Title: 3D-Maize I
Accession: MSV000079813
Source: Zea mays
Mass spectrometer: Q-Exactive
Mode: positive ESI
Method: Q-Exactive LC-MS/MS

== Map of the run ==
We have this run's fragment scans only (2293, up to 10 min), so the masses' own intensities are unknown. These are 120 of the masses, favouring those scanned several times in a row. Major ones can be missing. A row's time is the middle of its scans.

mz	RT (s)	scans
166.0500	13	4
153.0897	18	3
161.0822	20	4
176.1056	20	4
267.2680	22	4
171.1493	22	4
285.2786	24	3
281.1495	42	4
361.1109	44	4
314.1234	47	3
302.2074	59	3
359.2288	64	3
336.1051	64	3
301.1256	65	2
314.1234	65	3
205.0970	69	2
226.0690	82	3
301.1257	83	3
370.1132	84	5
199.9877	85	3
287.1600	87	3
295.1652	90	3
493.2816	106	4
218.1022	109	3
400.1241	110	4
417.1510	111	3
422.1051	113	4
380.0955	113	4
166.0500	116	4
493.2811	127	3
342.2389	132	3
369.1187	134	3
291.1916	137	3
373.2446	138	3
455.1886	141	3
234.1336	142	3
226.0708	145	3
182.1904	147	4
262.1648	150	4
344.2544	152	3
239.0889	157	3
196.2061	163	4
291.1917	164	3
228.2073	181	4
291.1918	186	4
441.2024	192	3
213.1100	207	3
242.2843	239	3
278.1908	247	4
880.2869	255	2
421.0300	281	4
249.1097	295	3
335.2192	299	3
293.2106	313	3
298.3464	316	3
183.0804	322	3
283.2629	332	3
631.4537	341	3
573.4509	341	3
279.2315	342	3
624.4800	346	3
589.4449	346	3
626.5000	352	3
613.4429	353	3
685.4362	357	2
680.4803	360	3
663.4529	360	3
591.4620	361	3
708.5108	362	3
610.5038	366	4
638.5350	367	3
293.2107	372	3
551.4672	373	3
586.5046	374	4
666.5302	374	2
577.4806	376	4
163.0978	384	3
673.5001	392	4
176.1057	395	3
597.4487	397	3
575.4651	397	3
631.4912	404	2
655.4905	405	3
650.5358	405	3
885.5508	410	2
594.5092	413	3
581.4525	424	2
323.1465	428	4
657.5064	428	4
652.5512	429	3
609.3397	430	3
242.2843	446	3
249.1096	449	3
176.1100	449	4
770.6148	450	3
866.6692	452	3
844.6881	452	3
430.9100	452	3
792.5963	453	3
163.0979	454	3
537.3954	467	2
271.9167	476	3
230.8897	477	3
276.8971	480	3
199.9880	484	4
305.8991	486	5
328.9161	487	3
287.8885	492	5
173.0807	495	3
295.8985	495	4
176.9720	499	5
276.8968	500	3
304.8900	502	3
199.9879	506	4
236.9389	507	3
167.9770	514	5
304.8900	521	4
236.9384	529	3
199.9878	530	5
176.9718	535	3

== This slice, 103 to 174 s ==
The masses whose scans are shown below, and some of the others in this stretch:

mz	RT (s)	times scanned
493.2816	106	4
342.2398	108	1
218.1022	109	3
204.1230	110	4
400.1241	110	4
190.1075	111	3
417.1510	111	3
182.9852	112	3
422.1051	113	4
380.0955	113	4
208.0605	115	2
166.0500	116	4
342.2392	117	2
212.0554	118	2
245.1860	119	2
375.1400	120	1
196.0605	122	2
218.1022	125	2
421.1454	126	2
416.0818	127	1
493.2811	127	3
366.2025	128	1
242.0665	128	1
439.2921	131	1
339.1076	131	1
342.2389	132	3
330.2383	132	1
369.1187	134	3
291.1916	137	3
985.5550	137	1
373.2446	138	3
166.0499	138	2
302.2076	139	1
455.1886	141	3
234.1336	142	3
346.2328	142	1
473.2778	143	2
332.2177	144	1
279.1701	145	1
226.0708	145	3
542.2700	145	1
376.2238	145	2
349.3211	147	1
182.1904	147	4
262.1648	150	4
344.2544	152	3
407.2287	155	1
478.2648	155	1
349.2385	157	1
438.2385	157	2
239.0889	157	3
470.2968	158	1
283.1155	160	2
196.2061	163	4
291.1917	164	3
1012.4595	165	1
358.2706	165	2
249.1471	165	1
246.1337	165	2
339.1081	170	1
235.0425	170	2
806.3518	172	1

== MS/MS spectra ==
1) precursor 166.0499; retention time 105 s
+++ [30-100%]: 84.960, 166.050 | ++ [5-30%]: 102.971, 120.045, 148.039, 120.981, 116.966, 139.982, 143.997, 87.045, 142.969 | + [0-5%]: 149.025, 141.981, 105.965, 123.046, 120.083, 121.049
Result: Reads as metal adduct ion.

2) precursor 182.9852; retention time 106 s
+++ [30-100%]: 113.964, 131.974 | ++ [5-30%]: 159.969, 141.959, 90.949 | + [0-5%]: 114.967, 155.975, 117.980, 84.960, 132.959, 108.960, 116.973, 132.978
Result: Reads as inorganic or metal-containing ion.

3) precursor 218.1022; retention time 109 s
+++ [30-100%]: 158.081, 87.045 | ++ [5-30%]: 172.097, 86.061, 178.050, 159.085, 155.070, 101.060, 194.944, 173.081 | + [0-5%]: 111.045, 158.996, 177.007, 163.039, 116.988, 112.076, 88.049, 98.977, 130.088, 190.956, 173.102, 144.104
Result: C9H16NO5+; most likely C9H15NO5 as [M+H]+. No structure assigned.
Annotated peaks: 86.061: C4H8NO+; 87.045: C4H7O2+; 101.060: C5H9O2+; 111.045: C6H7O2+; 155.070: C8H11O3+ loss of CH5NO2; 158.081: C7H12NO3+ loss of C2H4O2; 172.097: C8H14NO3+ loss of CH2O2; 173.081: C8H13O4+ loss of CH3NO

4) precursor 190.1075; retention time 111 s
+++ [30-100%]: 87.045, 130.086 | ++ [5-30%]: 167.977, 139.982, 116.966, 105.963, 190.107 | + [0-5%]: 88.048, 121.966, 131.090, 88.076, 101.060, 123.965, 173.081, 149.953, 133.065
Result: Composition C8H16NO4+; not identified further. Likely class: Carboxylic acids and derivatives.
Annotated peaks: 87.045: C4H7O2+; 130.086: C6H12NO2+ loss of C2H4O2; 190.107: C8H16NO4+ precursor

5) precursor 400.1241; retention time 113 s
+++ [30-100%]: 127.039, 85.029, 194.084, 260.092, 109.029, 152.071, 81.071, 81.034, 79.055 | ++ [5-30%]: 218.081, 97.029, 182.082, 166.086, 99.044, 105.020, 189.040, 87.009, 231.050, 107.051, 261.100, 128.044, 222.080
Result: C17H22NO10+; most likely C17H21NO10 as [M+H]+. No structure assigned.
Candidates for C17H21NO10 [M+H]+, with the chance of each: O=C(O)CC(=O)OCC1OC(N2C(=O)C3CC=CCC3C2=O)C(O)C(O)C1O (in silico) (14%); not listed (86%)
Annotated peaks: 79.055: C6H7+; 81.034: C5H5O+; 81.071: C6H9+; 85.029: C4H5O2+; 97.029: C5H5O2+; 99.044: C5H7O2+; 109.029: C6H5O2+; 127.039: C6H7O3+; 152.071: C8H10NO2+; 166.086: C9H12NO2+; 182.082: C9H12NO3+; 189.040: C7H9O6+; 218.081: C12H12NO3+; 260.092: C14H14NO4+; 261.100: C14H15NO4+•

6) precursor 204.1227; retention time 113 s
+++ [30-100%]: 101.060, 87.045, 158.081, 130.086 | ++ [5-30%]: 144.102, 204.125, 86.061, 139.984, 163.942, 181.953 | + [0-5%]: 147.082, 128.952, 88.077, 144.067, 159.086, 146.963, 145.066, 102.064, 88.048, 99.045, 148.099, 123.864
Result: Composition C9H18NO4+; not identified further. Likely class: Carboxylic acids and derivatives.
Annotated peaks: 86.061: C4H8NO+; 87.045: C4H7O2+; 88.077: C4H10NO+; 101.060: C5H9O2+; 130.086: C6H12NO2+ loss of C3H6O2; 144.102: C7H14NO2+ loss of C2H4O2; 158.081: C7H12NO3+ loss of C2H6O; 204.125: C9H18NO4+ precursor

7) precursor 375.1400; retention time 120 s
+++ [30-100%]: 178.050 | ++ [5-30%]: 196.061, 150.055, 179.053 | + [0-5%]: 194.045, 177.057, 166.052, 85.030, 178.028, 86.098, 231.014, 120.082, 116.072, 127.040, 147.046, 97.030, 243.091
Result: [M+NH4]+ of C15H19NO9; a weak lead is HMBOA + O-Hex, COc1ccc2c(c1)OC(OC1OC(CO)C(O)C(O)C1O)C(=O)N2 or something close to it.
Annotated peaks: 150.055: C8H8NO2+; 178.050: C9H8NO3+; 194.045: C9H8NO4+; 196.061: C9H10NO4+

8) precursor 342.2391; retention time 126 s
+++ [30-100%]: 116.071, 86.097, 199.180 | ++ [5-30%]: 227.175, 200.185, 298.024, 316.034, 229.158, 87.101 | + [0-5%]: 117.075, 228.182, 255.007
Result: [M+H]+ of C17H31N3O4; a weak lead is Ile-Ile-Pro, CCC(C)C(N)C(=O)NC(C(=O)N1CCCC1C(=O)O)C(C)CC or something close to it. Likely class: Carboxylic acids and derivatives.
Candidates for C17H31N3O4 [M+H]+, with the chance of each: Ile-Ile-Pro, CCC(C)C(N)C(=O)NC(C(=O)N1CCCC1C(=O)O)C(C)CC (25%); Ile-Leu-Pro, CCC(C)C(N)C(=O)NC(CC(C)C)C(=O)N1CCCC1C(=O)O (8%); Leu-Ile-Pro, CCC(C)C(NC(=O)C(N)CC(C)C)C(=O)N1CCCC1C(=O)O (5%); Leu-Leu-Pro, CC(C)CC(N)C(=O)NC(CC(C)C)C(=O)N1CCCC1C(=O)O (5%); not listed (57%)
Annotated peaks: 86.097: C5H12N+; 116.071: C5H10NO2+; 199.180: C11H23N2O+; 227.175: C12H23N2O2+

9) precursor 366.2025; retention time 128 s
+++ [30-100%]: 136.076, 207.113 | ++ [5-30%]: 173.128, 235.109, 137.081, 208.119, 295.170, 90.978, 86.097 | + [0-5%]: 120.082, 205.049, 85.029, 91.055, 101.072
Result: [M+H]+ of C18H27N3O5; a weak lead is Ala-Tyr-Leu, CC(C)CC(NC(=O)C(Cc1ccc(O)cc1)NC(=O)C(C)N)C(=O)O or something close to it.
Annotated peaks: 86.097: C5H12N+; 136.076: C8H10NO+; 173.128: C8H17N2O2+; 207.113: C11H15N2O2+; 208.119: C8H18NO5+; 235.109: C12H15N2O3+

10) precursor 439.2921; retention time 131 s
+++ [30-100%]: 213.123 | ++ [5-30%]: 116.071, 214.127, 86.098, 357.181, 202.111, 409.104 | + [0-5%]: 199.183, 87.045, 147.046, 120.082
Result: [M+H]+ of C22H38N4O5; a weak lead is CCC(C)C(N)C(=O)NC(CC(C)C)C(=O)N1CCCC1C(=O)N1CCCC1C(=O)O or something close to it. Likely class: Polypeptides.
Candidates for C22H38N4O5 [M+H]+, with the chance of each: CCC(C)C(N)C(=O)NC(CC(C)C)C(=O)N1CCCC1C(=O)N1CCCC1C(=O)O (15%); CCC(C)C(NC(=O)C(N)CC(C)C)C(=O)N1CCCC1C(=O)N1CCCC1C(=O)O (in silico) (6%); CC(C)CC(N)C(=O)NC(CC(C)C)C(=O)N1CCCC1C(=O)N1CCCC1C(=O)O (in silico) (5%); CCC(C)C(N)C(=O)NC(C(=O)N1CCCC1C(=O)N1CCCC1C(=O)O)C(C)CC (in silico) (4%); not listed (70%)
Annotated peaks: 116.071: C5H10NO2+; 213.123: C10H17N2O3+

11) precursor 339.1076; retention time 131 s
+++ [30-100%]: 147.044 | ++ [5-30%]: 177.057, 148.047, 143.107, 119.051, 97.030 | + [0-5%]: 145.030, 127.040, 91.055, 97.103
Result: [M+H]+ of C16H18O8; a weak lead is 4-P-Coumaroylquinic acid, O=C(C=Cc1ccc(O)cc1)OC1C(O)CC(O)(C(=O)O)CC1O or something close to it. Another ion of the same compound would help confirm this.
Annotated peaks: 143.107: C8H15O2+; 147.044: C9H7O2+

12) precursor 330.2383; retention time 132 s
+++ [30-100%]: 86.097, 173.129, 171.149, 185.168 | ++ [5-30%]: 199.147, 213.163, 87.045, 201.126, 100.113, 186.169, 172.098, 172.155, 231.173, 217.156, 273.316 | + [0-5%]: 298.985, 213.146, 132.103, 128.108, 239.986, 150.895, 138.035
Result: Fragments with one fitting formula: 173.129 C8H17N2O2+, 86.097 C5H12N+. Formula candidates: C16H32N3O4+, score 0.11.

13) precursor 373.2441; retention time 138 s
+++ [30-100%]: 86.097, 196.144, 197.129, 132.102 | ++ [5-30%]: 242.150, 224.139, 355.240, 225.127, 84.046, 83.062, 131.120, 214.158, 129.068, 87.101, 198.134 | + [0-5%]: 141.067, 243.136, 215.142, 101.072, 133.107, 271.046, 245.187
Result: [M+H]+ of C17H32N4O5; a weak lead is Gln-Leu-Ile, CCC(C)C(NC(=O)C(CC(C)C)NC(=O)C(N)CCC(N)=O)C(=O)O or something close to it. Likely class: Carboxylic acids and derivatives.
Annotated peaks: 86.097: C5H12N+; 132.102: C6H14NO2+; 196.144: C10H18N3O+; 197.129: C10H17N2O2+; 224.139: C11H18N3O2+; 225.127: C14H15N3+•; 242.150: C11H20N3O3+

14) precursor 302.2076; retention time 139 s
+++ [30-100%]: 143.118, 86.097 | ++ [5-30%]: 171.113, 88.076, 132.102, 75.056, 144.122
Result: C14H28N3O4+; most likely C14H27N3O4 as [M+H]+. No structure assigned.
Candidates for C14H27N3O4 [M+H]+, with the chance of each: Gly-Ile-Ile, CCC(C)C(NC(=O)C(NC(=O)CN)C(C)CC)C(=O)O (17%); Gly-Leu-Ile, CCC(C)C(NC(=O)C(CC(C)C)NC(=O)CN)C(=O)O (5%); Gly-Ile-Leu, CCC(C)C(NC(=O)CN)C(=O)NC(CC(C)C)C(=O)O (4%); not listed (74%)
Annotated peaks: 75.056: C2H7N2O+; 86.097: C5H12N+; 88.076: C4H10NO+; 132.102: C6H14NO2+; 143.118: C7H15N2O+; 171.113: C8H15N2O2+

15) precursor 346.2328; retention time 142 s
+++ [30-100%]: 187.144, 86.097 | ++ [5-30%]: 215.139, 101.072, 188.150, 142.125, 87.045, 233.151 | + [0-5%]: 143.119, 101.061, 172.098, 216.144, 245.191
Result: C16H32N3O5+; most likely C16H31N3O5 as [M+H]+. No structure assigned. Likely class: Polypeptides.
Candidates for C16H31N3O5 [M+H]+, with the chance of each: Thr-Ile-Ile, CCC(C)C(NC(=O)C(NC(=O)C(N)C(C)O)C(C)CC)C(=O)O (13%); Thr-Ile-Leu, CCC(C)C(NC(=O)C(N)C(C)O)C(=O)NC(CC(C)C)C(=O)O (7%); Thr-Leu-Ile, CCC(C)C(NC(=O)C(CC(C)C)NC(=O)C(N)C(C)O)C(=O)O (5%); not listed (75%)
Annotated peaks: 86.097: C5H12N+; 143.119: C7H15N2O+; 187.144: C9H19N2O2+; 215.139: C10H19N2O3+

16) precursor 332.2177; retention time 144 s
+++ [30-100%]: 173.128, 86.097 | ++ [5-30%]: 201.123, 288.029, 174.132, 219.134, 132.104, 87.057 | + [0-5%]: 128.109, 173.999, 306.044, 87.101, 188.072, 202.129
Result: Fragments with one fitting formula: 86.097 C5H12N+. Formula candidates: C15H30N3O5+, score 0.32.

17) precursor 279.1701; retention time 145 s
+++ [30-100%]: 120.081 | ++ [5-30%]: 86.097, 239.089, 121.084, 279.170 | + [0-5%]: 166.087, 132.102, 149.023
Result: [M+H]+ of C15H22N2O3; a weak lead is H-Phe-Leu-OH, CC(C)CC(NC(=O)C(N)Cc1ccccc1)C(=O)O or something close to it. Likely class: Carboxylic acids and derivatives.
Annotated peaks: 86.097: C5H12N+; 120.081: C8H10N+; 279.170: C15H23N2O3+ precursor

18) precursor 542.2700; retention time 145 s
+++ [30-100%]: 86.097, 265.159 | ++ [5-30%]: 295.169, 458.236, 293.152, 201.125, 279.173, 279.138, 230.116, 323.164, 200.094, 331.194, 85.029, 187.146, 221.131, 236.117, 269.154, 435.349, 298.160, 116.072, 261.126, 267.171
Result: Fragments with one fitting formula: 86.097 C5H12N+.

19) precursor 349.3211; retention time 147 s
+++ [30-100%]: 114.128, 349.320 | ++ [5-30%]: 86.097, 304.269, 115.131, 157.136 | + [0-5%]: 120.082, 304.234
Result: Best ion formula, uncertain: C22H41N2O+.
Candidates for C22H40N2O [M+H]+, with the chance of each: CC1CCC2C13CCC1(C)OC2(C)C(NCCCCCN(C)C)C1C3 (10%); not listed (90%)
Annotated peaks: 86.097: C5H12N+; 114.128: C7H16N+; 349.320: C22H41N2O+ precursor

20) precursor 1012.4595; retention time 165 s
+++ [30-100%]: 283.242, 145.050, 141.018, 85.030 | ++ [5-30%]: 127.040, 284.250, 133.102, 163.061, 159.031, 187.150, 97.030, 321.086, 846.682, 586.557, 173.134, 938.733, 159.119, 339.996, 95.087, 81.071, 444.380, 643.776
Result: C45H74NO24+; most likely C45H70O24 as [M+NH4]+. No structure assigned. Likely class: Steroids and steroid derivatives.
Annotated peaks: 81.071: C6H9+; 127.040: C6H7O3+; 133.102: C10H13+; 141.018: C6H5O4+; 145.050: C6H9O4+; 163.061: C6H11O5+; 173.134: C13H17+; 187.150: C14H19+; 284.250: C21H32+•

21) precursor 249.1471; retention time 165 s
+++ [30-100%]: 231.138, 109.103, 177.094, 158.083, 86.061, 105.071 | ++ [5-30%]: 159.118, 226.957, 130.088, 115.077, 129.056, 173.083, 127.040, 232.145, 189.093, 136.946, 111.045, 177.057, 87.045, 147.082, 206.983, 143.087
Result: Neutral losses: H2O to 231.138, C3H9NO2 to 158.083. Fragments with one fitting formula: 173.083 C9H9N4+.

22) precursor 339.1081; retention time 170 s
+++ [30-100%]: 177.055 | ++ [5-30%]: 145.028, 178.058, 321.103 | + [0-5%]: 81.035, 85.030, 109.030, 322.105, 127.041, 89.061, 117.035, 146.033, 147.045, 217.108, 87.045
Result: Best ion formula, uncertain: C16H19O8+. Possibly formed in the source.
Annotated peaks: 81.035: C5H5O+; 145.028: C9H5O2+; 177.055: C10H9O3+

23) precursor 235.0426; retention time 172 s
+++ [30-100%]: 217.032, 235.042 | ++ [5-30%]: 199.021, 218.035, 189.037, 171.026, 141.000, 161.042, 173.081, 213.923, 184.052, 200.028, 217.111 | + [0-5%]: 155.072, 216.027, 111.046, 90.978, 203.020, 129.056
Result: C12H11O3S+; most likely C12H10O3S as [M+H]+. No structure assigned.
Annotated peaks: 141.000: C6H5O2S+ loss of C6H6O; 161.042: C10H9S+ loss of C2H2O3; 171.026: C11H7S+ loss of CH2O2 + H2O; 189.037: C11H9OS+ loss of CH2O2; 199.021: C12H7OS+ loss of 2 H2O; 217.032: C12H9O2S+ loss of H2O; 235.042: C12H11O3S+ precursor

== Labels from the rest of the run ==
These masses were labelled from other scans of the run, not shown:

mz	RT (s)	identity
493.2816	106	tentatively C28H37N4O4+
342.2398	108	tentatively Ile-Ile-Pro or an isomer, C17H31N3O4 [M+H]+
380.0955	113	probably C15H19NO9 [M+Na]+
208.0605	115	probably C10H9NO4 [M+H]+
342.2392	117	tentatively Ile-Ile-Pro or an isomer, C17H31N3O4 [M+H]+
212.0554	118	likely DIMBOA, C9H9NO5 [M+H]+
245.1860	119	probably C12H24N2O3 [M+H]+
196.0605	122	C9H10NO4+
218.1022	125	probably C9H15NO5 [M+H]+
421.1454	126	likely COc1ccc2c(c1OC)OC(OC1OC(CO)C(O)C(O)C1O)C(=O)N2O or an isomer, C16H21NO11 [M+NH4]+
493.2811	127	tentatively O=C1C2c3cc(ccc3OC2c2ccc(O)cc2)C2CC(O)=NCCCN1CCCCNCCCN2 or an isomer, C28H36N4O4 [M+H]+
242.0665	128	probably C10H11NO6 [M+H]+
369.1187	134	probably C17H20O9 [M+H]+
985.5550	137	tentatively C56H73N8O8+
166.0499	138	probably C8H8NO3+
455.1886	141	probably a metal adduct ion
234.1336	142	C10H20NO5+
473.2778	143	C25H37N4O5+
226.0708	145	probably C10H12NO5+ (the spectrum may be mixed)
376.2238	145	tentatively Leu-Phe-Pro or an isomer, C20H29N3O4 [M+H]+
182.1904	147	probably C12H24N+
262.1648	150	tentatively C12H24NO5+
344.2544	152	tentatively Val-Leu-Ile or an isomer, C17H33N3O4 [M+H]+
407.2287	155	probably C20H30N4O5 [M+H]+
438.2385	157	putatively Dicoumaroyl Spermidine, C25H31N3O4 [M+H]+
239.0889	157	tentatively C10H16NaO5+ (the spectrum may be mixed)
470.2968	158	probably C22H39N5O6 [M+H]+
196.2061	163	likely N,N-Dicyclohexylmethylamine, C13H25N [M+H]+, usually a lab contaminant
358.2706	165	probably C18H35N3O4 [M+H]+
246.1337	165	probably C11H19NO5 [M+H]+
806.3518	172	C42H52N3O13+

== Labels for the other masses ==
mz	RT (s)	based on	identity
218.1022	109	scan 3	probably C9H15NO5 [M+H]+
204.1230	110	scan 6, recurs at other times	C9H18NO4+ (perhaps background, or a peak's tail)
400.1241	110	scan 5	probably C17H21NO10 [M+H]+
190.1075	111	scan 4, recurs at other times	C8H16NO4+ (perhaps background, or a peak's tail)
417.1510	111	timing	probably [M+NH4]+ of the molecule that gives 400.1241 (C17H21NO10)
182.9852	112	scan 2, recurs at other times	probably an inorganic or metal-containing ion (perhaps background, or a peak's tail)
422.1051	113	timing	probably [M+Na]+ of the molecule that gives 400.1241 (C17H21NO10)
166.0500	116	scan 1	probably a metal adduct ion
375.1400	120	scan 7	tentatively HMBOA + O-Hex or an isomer, C15H19NO9 [M+NH4]+
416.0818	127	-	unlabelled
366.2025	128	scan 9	tentatively Ala-Tyr-Leu or an isomer, C18H27N3O5 [M+H]+
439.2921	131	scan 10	tentatively CCC(C)C(N)C(=O)NC(CC(C)C)C(=O)N1CCCC1C(=O)N1CCCC1C(=O)O or an isomer, C22H38N4O5 [M+H]+
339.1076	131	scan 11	tentatively 4-P-Coumaroylquinic acid or an isomer, C16H18O8 [M+H]+
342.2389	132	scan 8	tentatively Ile-Ile-Pro or an isomer, C17H31N3O4 [M+H]+
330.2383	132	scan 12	unlabelled
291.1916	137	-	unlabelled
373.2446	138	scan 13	tentatively Gln-Leu-Ile or an isomer, C17H32N4O5 [M+H]+
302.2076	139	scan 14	probably C14H27N3O4 [M+H]+
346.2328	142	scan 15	probably C16H31N3O5 [M+H]+
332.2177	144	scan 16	unlabelled
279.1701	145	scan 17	tentatively H-Phe-Leu-OH or an isomer, C15H22N2O3 [M+H]+
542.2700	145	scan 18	unlabelled
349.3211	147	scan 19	tentatively C22H41N2O+
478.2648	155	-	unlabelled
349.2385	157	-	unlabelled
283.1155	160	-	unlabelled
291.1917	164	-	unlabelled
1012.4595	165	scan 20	probably C45H70O24 [M+NH4]+
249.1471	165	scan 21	unlabelled
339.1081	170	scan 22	tentatively C16H19O8+
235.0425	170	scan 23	probably C12H10O3S [M+H]+

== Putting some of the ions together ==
- At 110 s, 3 masses probably come from one molecule, C17H21NO10: 400.1241 [M+H]+, 422.1051 [M+Na]+ and 417.1510 [M+NH4]+.